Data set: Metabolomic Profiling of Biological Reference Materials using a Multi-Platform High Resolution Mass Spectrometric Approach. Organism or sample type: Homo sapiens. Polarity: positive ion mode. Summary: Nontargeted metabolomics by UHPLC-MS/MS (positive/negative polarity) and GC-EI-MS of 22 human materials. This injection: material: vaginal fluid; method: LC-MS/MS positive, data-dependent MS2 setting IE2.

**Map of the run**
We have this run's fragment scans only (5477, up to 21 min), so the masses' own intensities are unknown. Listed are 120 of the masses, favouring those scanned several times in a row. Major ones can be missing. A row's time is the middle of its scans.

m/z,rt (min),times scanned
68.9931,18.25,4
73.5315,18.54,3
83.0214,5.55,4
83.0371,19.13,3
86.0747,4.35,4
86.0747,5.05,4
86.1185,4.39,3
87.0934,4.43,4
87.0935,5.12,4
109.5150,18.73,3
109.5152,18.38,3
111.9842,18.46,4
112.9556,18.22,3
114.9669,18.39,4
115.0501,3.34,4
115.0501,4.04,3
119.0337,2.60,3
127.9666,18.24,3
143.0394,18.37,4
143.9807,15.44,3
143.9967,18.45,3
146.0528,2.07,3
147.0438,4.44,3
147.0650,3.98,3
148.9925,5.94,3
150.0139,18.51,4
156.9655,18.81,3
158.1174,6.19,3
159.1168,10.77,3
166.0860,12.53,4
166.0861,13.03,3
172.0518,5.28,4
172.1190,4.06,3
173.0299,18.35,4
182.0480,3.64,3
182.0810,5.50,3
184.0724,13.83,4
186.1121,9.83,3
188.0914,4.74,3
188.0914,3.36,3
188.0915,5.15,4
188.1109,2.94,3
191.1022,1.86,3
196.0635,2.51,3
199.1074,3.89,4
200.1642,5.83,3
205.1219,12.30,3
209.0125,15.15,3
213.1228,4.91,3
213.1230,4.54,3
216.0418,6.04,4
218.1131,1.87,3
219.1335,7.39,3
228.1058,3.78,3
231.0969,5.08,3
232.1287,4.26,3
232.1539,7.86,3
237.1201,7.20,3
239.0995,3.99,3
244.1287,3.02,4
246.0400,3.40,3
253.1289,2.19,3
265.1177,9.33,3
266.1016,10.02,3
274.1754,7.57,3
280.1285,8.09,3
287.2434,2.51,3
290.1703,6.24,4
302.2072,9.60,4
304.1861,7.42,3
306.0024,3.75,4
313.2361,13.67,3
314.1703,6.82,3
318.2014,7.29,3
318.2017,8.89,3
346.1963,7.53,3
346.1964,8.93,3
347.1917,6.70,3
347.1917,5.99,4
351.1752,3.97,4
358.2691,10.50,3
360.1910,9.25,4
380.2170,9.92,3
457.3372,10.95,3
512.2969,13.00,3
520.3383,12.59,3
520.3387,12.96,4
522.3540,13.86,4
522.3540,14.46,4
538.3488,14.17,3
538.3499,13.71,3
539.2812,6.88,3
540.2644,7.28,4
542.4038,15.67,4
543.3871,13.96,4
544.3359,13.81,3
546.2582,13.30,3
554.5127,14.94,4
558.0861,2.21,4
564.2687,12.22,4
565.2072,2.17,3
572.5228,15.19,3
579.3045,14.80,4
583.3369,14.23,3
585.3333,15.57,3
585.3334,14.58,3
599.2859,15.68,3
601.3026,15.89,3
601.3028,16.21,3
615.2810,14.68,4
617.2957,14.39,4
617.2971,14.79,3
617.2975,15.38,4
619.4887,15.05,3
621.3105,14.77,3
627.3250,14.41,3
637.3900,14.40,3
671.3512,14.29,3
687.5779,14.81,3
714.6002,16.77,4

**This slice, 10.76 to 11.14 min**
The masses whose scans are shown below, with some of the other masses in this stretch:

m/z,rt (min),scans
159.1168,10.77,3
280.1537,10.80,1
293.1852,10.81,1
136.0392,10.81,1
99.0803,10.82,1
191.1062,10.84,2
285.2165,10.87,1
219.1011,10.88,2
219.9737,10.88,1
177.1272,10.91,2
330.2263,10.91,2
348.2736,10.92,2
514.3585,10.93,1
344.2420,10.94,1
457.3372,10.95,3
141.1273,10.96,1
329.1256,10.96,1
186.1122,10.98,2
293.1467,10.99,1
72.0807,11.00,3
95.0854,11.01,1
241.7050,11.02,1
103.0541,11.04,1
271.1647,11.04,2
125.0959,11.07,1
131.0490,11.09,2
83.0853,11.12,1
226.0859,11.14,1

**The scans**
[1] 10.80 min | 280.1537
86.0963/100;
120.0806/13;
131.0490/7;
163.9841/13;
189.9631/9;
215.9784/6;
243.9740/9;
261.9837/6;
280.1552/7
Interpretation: Ion formula C15H22NO4+; adduct and structure open. Estimated probability 0.94.
Fragment ions: 280.1552: C15H22NO4+ precursor | 131.0490: C9H7O+ | 120.0806: C8H10N+ | 86.0963: C5H12N+

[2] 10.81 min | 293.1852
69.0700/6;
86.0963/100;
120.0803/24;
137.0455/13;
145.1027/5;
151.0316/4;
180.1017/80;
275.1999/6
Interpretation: [M+H]+ of C16H24N2O3; a weak lead is COC(=O)C(Cc1ccccc1)NC(=O)C(N)CC(C)C or something close to it. Estimated probability 0.69.
Fragment ions: 180.1017: C10H14NO2+ | 120.0803: C8H10N+ | 86.0963: C5H12N+ | 69.0700: C5H9+

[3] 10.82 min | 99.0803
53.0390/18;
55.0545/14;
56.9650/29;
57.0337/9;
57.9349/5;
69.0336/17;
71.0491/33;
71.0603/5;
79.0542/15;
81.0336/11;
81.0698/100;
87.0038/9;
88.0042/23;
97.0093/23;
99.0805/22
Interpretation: Likely formula C6H10O ([M+H]+, ion C6H11O+). Estimated probability 0.95.
Structure candidates for C6H10O [M+H]+, most likely first: Cyclohexanone, O=C1CCCCC1: 0.16 | 2,4-hexadien-1-ol, CC=CC=CCO: 0.13 | 2,4-dimethylcyclobut-2-en-1-ol, CC1=CC(C)C1O: 0.04 | none of these: 0.67
Fragment ions: 99.0805: C6H11O+ precursor | 81.0698: C6H9+ (loss of H2O) | 71.0491: C4H7O+ (loss of C2H4) | 69.0336: C4H5O+ (loss of C2H6) | 57.0337: C3H5O+ (loss of C3H6) | 55.0545: C4H7+ (loss of C2H4O) | 53.0390: C4H5+ (loss of C2H6O)

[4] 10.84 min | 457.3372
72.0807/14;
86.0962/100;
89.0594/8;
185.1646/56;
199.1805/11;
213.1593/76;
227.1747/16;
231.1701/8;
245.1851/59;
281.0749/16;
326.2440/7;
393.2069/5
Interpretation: Likely formula C23H44N4O5 ([M+H]+, ion C23H45N4O5+). Estimated probability 0.97.
Fragment ions: 326.2440: C17H32N3O3+ | 245.1851: C12H25N2O3+ | 231.1701: C11H23N2O3+ | 227.1747: C12H23N2O2+ | 213.1593: C11H21N2O2+ | 199.1805: C11H23N2O+ | 185.1646: C10H21N2O+ | 86.0962: C5H12N+ | 72.0807: C4H10N+

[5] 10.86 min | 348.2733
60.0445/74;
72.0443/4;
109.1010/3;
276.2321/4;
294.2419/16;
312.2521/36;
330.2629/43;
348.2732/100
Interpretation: Likely formula C18H37NO5 ([M+H]+, ion C18H38NO5+). Estimated probability 0.98.
Fragment ions: 348.2732: C18H38NO5+ precursor | 330.2629: C18H36NO4+ (loss of H2O) | 312.2521: C18H34NO3+ (loss of 2 H2O) | 294.2419: C18H32NO2+ (loss of 3 H2O) | 276.2321: C18H30NO+ | 109.1010: C8H13+ | 72.0443: C3H6NO+ | 60.0445: C2H6NO+

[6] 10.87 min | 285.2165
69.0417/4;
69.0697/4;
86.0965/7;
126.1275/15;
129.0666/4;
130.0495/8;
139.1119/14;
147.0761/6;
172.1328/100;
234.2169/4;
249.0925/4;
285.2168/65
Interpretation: Likely formula C15H28N2O3 ([M+H]+, ion C15H29N2O3+). Estimated probability 0.90.
Fragment ions: 285.2168: C15H29N2O3+ precursor | 172.1328: C9H18NO2+ | 147.0761: C5H11N2O3+ | 139.1119: C9H15O+ | 130.0495: C5H8NO3+ | 129.0666: C5H9N2O2+ | 126.1275: C8H16N+ | 86.0965: C5H12N+ | 69.0697: C5H9+

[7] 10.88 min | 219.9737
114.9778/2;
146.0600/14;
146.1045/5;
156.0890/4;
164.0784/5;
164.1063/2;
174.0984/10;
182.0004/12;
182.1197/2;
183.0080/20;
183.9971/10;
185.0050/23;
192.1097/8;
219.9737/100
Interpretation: Tentative composition C8H6Cl2NO2+. The selected precursor is its M+2 isotope peak.

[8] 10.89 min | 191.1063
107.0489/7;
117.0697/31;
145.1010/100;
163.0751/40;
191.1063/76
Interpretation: Ion formula C12H15O2+; adduct and structure open. Possibly formed in the source. Estimated probability 1.00.
Fragment ions: 191.1063: C12H15O2+ precursor | 163.0751: C10H11O2+ (loss of C2H4) | 145.1010: C11H13+ (loss of CH2O2) | 117.0697: C9H9+ (loss of C3H6O2) | 107.0489: C7H7O+ (loss of C5H8O)

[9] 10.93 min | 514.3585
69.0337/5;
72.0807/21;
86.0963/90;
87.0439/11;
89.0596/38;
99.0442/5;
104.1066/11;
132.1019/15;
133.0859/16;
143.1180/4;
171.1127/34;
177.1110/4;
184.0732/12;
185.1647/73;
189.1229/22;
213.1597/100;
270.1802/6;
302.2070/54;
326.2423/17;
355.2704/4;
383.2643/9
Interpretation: Likely formula C25H47N5O6 ([M+H]+, ion C25H48N5O6+). Estimated probability 0.94.
Fragment ions: 383.2643: C19H35N4O4+ | 355.2704: C18H35N4O3+ | 326.2423: C17H32N3O3+ | 302.2070: C14H28N3O4+ | 270.1802: C13H24N3O3+ | 213.1597: C11H21N2O2+ | 189.1229: C8H17N2O3+ | 185.1647: C10H21N2O+ | 171.1127: C8H15N2O2+ | 143.1180: C7H15N2O+ | 132.1019: C6H14NO2+ | 104.1066: C5H14NO+ | 99.0442: C5H7O2+ | 87.0439: C4H7O2+ | 86.0963: C5H12N+ | 72.0807: C4H10N+ | 69.0337: C4H5O+

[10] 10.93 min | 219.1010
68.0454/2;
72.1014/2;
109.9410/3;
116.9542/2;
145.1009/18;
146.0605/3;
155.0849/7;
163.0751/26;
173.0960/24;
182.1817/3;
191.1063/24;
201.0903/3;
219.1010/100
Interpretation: Ion formula C13H15O3+; adduct and structure open. Estimated probability 1.00.
Fragment ions: 219.1010: C13H15O3+ precursor | 201.0903: C13H13O2+ (loss of H2O) | 191.1063: C12H15O2+ (loss of CO) | 173.0960: C12H13O+ (loss of CH2O2) | 163.0751: C10H11O2+ (loss of C3H4O) | 155.0849: C12H11+ (loss of CH2O2 + H2O) | 145.1009: C11H13+ (loss of C2H2O3)

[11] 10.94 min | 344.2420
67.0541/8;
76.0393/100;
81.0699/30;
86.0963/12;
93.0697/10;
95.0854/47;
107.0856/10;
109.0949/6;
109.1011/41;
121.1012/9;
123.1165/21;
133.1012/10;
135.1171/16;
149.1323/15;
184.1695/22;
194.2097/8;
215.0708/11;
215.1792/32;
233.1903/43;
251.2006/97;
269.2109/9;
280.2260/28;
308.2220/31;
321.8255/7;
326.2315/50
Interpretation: Likely formula C18H33NO5 ([M+H]+, ion C18H34NO5+). Estimated probability 0.95.
Structure candidates for C18H33NO5 [M+H]+, most likely first: O=C(O)CNC(=O)CCCCCCCCC(=O)CCCCCCO (in silico): 0.09 | 16-(carboxymethylamino)-16-oxohexadecanoic acid, O=C(O)CCCCCCCCCCCCCCC(=O)NCC(=O)O (in silico): 0.03 | none of these: 0.88
Fragment ions: 326.2315: C18H32NO4+ (loss of H2O) | 308.2220: C18H30NO3+ (loss of 2 H2O) | 280.2260: C17H30NO2+ (loss of CH2O2 + H2O) | 269.2109: C16H29O3+ (loss of C2H5NO2) | 251.2006: C16H27O2+ (loss of C2H7NO3) | 233.1903: C16H25O+ | 215.1792: C16H23+ | 184.1695: C11H22NO+ | 149.1323: C11H17+ | 135.1171: C10H15+ | 133.1012: C10H13+ | 123.1165: C9H15+ | 121.1012: C9H13+ | 109.1011: C8H13+ | 107.0856: C8H11+ | 95.0854: C7H11+ | 93.0697: C7H9+ | 86.0963: C5H12N+ | 81.0699: C6H9+ | 76.0393: C2H6NO2+ | 67.0541: C5H7+

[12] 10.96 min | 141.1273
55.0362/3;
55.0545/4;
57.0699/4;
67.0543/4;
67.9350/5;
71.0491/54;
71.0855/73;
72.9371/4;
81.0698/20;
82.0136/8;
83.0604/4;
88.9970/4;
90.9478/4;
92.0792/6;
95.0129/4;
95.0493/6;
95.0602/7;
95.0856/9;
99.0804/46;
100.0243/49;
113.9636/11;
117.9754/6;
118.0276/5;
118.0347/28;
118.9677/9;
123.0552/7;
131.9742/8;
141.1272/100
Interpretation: Ion formula C9H17O+; adduct and structure open. Estimated probability 0.99.
Fragment ions: 141.1272: C9H17O+ precursor | 99.0804: C6H11O+ (loss of C3H6) | 95.0856: C7H11+ (loss of C2H6O) | 81.0698: C6H9+ (loss of C3H8O) | 71.0855: C5H11+ (loss of C4H6O) | 71.0491: C4H7O+ (loss of C5H10) | 67.0543: C5H7+ (loss of C4H10O) | 57.0699: C4H9+ (loss of C5H8O) | 55.0545: C4H7+ (loss of C5H10O)

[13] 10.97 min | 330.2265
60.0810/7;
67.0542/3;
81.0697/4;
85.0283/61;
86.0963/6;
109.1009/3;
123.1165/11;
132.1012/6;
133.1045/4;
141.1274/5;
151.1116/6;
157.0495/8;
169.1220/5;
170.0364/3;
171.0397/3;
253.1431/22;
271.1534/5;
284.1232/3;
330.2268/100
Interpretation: Lipid: CAR 10:1;O (C17H31NO5, [M+H]+).
Fragment ions: 330.2268: C17H32NO5+ precursor | 271.1534: C14H23O5+ (loss of C3H9N) | 253.1431: C14H21O4+ | 169.1220: C10H17O2+ | 157.0495: C7H9O4+ | 151.1116: C10H15O+ | 141.1274: C9H17O+ | 132.1012: C6H14NO2+ | 123.1165: C9H15+ | 109.1009: C8H13+ | 86.0963: C5H12N+ | 85.0283: C4H5O2+ | 81.0697: C6H9+ | 67.0542: C5H7+ | 60.0810: C3H10N+

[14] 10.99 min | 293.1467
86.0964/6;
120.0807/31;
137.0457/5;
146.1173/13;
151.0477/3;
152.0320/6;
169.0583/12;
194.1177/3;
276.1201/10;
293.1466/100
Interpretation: Likely formula C13H22N2O4 ([M+Na]+, ion C13H22N2NaO4+). Estimated probability 0.98.
Fragment ions: 293.1466: C13H22N2NaO4+ precursor | 276.1201: C13H19NNaO4+ (loss of NH3) | 194.1177: C11H16NO2+ (loss of C2H6NNaO2) | 169.0583: C5H10N2NaO3+ | 152.0320: C5H7NNaO3+ | 151.0477: C5H8N2NaO2+ | 146.1173: C7H16NO2+ | 120.0807: C8H10N+ | 86.0964: C5H12N+

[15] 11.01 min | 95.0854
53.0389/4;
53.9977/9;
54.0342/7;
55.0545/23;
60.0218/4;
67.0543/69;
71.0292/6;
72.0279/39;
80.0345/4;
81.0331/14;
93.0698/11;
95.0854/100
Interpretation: Tentative composition C7H11+. Estimated probability 0.90.
Fragment ions: 95.0854: C7H11+ precursor | 67.0543: C5H7+ (loss of C2H4) | 55.0545: C4H7+ (loss of C3H4) | 53.0389: C4H5+ (loss of C3H6)

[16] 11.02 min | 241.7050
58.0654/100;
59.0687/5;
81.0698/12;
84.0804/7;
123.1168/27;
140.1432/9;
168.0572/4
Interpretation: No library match. Formula: undetermined.

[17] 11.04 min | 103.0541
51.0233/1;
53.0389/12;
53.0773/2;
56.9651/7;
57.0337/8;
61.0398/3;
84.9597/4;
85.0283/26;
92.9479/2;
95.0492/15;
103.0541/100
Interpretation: Ion formula C8H7+; adduct and structure open.

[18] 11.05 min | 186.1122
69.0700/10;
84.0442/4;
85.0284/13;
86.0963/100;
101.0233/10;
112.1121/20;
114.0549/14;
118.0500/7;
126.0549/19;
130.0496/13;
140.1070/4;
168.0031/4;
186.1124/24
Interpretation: Ion formula C9H16NO3+; adduct and structure open. Estimated probability 0.99.
Fragment ions: 186.1124: C9H16NO3+ precursor | 140.1070: C8H14NO+ (loss of CH2O2) | 130.0496: C5H8NO3+ (loss of C4H8) | 126.0549: C6H8NO2+ (loss of C3H8O) | 118.0500: C4H8NO3+ (loss of C5H8) | 114.0549: C5H8NO2+ (loss of C4H8O) | 112.1121: C7H14N+ (loss of C2H2O3) | 101.0233: C4H5O3+ (loss of C5H11N) | 86.0963: C5H12N+ | 85.0284: C4H5O2+ | 84.0442: C4H6NO+ | 69.0700: C5H9+

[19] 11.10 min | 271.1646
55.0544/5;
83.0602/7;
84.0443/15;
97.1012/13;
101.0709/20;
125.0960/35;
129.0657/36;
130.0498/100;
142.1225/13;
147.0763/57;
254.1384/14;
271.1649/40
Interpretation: Appears at about the same time as scan 14, and together they fit one molecule, C13H22N2O4, as [M+Na]+ there and [M+H]+ here. Lipid FA 8:1 amide of glutamine (C13H22N2O4, [M+H]+), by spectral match.
Fragment ions: 271.1649: C13H23N2O4+ precursor | 254.1384: C13H20NO4+ (loss of NH3) | 147.0763: C5H11N2O3+ | 142.1225: C8H16NO+ | 130.0498: C5H8NO3+ | 129.0657: C5H9N2O2+ | 125.0960: C8H13O+ | 101.0709: C4H9N2O+ | 97.1012: C7H13+ | 84.0443: C4H6NO+ | 83.0602: C4H7N2+ | 55.0544: C4H7+

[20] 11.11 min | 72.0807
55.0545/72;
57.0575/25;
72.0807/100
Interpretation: Likely formula C4H9N ([M+H]+, ion C4H10N+). Estimated probability 0.92.
Structure candidates, most likely first: Pyrrolidine, C1CCNC1 as [M+H]+: 0.19 | 1-amino-2-methylpropan-2-ol, CC(C)(O)CN as [M+H-H2O]+: 0.05 | none of these: 0.76
Fragment ions: 72.0807: C4H10N+ precursor | 55.0545: C4H7+ (loss of NH3)

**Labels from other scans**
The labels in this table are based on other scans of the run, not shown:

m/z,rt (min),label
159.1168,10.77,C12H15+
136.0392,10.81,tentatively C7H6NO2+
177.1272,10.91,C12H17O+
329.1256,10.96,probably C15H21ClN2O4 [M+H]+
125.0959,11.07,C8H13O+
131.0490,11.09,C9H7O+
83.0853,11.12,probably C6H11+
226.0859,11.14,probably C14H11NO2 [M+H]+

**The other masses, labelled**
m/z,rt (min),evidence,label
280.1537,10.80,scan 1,C15H22NO4+
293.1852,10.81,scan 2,"tentatively COC(=O)C(Cc1ccccc1)NC(=O)C(N)CC(C)C or an isomer, C16H24N2O3 [M+H]+"
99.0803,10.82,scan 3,probably C6H10O [M+H]+
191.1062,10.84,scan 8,C12H15O2+
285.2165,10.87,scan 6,probably C15H28N2O3 [M+H]+
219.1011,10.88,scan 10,C13H15O3+
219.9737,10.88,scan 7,perhaps an isotope peak of C8H6Cl2NO2+
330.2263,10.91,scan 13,"CAR 10:1;O, C17H31NO5 [M+H]+"
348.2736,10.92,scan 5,probably C18H37NO5 [M+H]+
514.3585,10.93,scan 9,probably C25H47N5O6 [M+H]+
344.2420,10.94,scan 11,probably C18H33NO5 [M+H]+
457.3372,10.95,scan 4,probably C23H44N4O5 [M+H]+
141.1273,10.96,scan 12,C9H17O+
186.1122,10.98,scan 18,C9H16NO3+
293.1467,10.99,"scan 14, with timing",probably [M+Na]+ of the molecule that gives 271.1647 (putatively FA 8:1 amide of glutamine)
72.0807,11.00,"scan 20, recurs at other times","probably C4H9N [M+H]+ (perhaps background, or a peak's tail)"
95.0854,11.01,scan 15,tentatively C7H11+
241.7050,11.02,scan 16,no label
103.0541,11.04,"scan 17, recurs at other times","probably C8H7+ (perhaps background, or a peak's tail)"
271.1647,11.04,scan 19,"putatively FA 8:1 amide of glutamine, C13H22N2O4 [M+H]+"

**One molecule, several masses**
- At 11.04 min, 2 masses probably come from one molecule, putatively FA 8:1 amide of glutamine (C13H22N2O4): 271.1647 [M+H]+ and 293.1467 [M+Na]+.